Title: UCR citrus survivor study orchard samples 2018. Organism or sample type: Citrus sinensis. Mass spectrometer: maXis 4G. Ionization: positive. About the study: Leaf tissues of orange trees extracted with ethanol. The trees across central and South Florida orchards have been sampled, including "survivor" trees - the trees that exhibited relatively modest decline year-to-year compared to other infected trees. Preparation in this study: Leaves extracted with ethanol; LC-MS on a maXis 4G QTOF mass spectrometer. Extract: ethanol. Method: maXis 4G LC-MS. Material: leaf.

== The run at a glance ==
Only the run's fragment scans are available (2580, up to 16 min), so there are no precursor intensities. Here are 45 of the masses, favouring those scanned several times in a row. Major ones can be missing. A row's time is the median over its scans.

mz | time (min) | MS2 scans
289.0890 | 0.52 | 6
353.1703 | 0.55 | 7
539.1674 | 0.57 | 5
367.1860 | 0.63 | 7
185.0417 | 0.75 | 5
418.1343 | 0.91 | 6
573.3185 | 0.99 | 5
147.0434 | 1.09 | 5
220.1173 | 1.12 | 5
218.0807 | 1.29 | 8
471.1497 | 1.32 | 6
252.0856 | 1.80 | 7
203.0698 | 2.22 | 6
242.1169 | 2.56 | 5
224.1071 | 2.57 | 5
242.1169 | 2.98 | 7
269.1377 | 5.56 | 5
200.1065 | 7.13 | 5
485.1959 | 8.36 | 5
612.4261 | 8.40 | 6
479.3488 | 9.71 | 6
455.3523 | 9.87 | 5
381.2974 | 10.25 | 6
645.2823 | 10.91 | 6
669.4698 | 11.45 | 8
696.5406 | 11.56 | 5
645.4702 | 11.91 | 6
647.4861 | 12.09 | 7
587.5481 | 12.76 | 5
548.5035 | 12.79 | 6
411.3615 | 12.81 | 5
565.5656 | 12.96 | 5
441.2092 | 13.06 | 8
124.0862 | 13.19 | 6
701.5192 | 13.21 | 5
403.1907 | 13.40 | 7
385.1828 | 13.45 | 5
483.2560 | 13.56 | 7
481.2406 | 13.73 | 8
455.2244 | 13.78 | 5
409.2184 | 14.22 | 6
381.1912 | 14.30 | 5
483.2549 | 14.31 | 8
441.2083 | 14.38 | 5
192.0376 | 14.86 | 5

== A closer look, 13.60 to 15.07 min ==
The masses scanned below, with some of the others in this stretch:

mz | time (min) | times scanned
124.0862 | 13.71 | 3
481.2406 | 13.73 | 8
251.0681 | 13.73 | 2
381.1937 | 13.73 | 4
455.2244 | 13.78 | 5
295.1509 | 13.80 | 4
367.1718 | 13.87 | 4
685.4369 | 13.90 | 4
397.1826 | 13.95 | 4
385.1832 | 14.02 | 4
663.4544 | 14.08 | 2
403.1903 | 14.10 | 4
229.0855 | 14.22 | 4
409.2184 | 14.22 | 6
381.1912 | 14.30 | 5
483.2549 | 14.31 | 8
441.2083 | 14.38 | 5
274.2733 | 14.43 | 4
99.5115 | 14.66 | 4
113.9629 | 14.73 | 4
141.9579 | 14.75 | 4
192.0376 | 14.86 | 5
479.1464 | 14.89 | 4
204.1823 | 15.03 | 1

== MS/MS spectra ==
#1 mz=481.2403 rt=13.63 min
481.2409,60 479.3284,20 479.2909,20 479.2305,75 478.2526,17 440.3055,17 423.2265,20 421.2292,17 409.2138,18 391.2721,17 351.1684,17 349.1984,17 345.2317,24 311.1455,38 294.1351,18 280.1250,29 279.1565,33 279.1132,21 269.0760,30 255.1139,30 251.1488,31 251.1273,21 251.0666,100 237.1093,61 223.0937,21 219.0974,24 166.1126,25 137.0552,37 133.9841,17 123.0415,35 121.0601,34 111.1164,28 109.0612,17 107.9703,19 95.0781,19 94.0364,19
Precursor loses C5H8O4 to 349.1984. By mass alone: 111.1164 C8H15+.

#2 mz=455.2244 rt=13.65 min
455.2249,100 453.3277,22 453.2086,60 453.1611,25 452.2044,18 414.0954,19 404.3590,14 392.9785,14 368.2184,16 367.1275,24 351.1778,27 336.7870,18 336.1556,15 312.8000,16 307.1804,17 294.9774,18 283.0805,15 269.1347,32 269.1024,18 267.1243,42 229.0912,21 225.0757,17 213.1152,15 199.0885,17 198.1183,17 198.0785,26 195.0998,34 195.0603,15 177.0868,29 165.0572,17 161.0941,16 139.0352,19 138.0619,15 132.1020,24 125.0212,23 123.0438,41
Best ion formula, uncertain: C21H36NaO9+. The call may need more than this one scan.

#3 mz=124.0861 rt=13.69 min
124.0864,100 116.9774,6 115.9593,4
Best ion formula, uncertain: C6H10N3+. This scan alone may not settle the call.

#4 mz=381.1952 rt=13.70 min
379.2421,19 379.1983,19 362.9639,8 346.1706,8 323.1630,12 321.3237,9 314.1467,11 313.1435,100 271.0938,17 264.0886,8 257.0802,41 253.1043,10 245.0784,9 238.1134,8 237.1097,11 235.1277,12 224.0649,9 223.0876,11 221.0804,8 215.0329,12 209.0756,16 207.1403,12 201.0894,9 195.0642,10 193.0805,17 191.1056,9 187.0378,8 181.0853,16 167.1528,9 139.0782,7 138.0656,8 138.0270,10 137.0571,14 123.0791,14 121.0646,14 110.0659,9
By mass alone: 167.1528 C10H19N2+, 121.0646 C8H9O+.

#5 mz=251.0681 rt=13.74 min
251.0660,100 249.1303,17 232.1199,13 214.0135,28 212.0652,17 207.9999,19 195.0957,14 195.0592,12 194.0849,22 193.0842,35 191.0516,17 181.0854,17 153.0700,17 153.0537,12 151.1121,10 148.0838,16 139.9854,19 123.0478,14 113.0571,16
Best ion formula, uncertain: C14H12NaO3+. This ion alone may not settle the call.

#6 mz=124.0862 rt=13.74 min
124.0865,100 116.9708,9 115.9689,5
Best ion formula, uncertain: C6H10N3+.

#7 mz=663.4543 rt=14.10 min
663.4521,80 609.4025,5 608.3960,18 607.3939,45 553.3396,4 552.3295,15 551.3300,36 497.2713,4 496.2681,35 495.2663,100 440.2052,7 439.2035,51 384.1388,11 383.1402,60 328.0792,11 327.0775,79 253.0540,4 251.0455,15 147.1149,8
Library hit: Tris(2,4-di-tert-butylphenyl)phosphate; C42H63O4P; [M+H]+; CC(C)(C)c1ccc(OP(=O)(Oc2ccc(C(C)(C)C)cc2C(C)(C)C)Oc2ccc(C(C)(C)C)cc2C(C)(C)C)c(C(C)(C)C)c1. Compound class: Organic phosphoric acids and derivatives.
Peak formulas, by exact mass:
  383.1402: C22H24O4P+
  553.3396: C34H50O4P+ (C8H14 lost)
  609.4025: C38H58O4P+ (C4H6 lost)
  663.4521: C42H64O4P+ (precursor)

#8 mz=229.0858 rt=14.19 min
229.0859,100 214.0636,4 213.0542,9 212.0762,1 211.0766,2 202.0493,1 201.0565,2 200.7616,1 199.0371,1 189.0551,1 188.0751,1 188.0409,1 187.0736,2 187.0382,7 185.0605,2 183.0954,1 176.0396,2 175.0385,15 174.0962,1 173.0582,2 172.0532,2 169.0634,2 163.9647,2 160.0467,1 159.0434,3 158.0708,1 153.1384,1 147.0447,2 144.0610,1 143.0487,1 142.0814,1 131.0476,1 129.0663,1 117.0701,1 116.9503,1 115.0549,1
Likely formula C14H12O3 ([M+H]+, ion C14H13O3+). Estimated probability 0.94.
Possible structures for C14H12O3 [M+H]+ (probability):
  Seselin, CC1(C)C=Cc2c(ccc3ccc(=O)oc23)O1 19%
  Xanthyletin, CC1(C)C=Cc2cc3ccc(=O)oc3cc2O1 11%
  not listed 70%
Peak formulas, by exact mass:
  117.0701: C9H9+ (C5H4O3 lost)
  131.0476: C9H7O+ (C5H6O2 lost)
  143.0487: C10H7O+ (C4H6O2 lost)
  159.0434: C10H7O2+ (C4H6O lost)
  169.0634: C12H9O+ (C2H4O2 lost)
  173.0582: C11H9O2+ (C3H4O lost)
  175.0385: C10H7O3+ (C4H6 lost)
  187.0382: C11H7O3+ (C3H6 lost)
  187.0736: C12H11O2+ (C2H2O lost)
  199.0371: C12H7O3+ (C2H6 lost)
  213.0542: C13H9O3+ (CH4 lost)
  229.0859: C14H13O3+ (precursor)

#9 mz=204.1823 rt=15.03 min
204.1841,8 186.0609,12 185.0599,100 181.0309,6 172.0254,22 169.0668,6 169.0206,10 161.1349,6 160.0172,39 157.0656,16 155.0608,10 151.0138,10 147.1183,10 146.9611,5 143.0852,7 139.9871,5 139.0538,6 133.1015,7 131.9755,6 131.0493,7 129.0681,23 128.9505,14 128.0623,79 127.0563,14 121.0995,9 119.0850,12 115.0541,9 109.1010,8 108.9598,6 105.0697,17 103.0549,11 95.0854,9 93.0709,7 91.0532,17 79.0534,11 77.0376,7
No confident match or formula.

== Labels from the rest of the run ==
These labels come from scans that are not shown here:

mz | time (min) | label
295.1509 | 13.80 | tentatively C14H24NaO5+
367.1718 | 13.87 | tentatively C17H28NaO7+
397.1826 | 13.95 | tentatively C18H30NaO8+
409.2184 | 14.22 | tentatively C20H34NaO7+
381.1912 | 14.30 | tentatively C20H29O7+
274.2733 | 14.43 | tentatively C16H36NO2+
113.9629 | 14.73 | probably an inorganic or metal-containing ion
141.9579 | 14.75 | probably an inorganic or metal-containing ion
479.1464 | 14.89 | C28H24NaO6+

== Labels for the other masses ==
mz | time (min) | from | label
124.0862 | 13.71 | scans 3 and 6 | tentatively C6H10N3+
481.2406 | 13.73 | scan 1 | no label
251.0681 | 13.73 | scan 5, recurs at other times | tentatively C14H12NaO3+ (perhaps background, or a peak's tail)
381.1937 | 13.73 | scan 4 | no label
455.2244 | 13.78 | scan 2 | tentatively C21H36NaO9+
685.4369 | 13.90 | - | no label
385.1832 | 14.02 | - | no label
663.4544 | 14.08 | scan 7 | putatively Tris(2,4-di-tert-butylphenyl)phosphate, C42H63O4P [M+H]+, usually a lab contaminant
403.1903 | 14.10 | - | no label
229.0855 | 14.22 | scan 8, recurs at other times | probably C14H12O3 [M+H]+ (perhaps background, or a peak's tail)
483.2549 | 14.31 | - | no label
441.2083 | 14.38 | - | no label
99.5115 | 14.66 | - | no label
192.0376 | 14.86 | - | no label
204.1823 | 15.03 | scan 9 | no label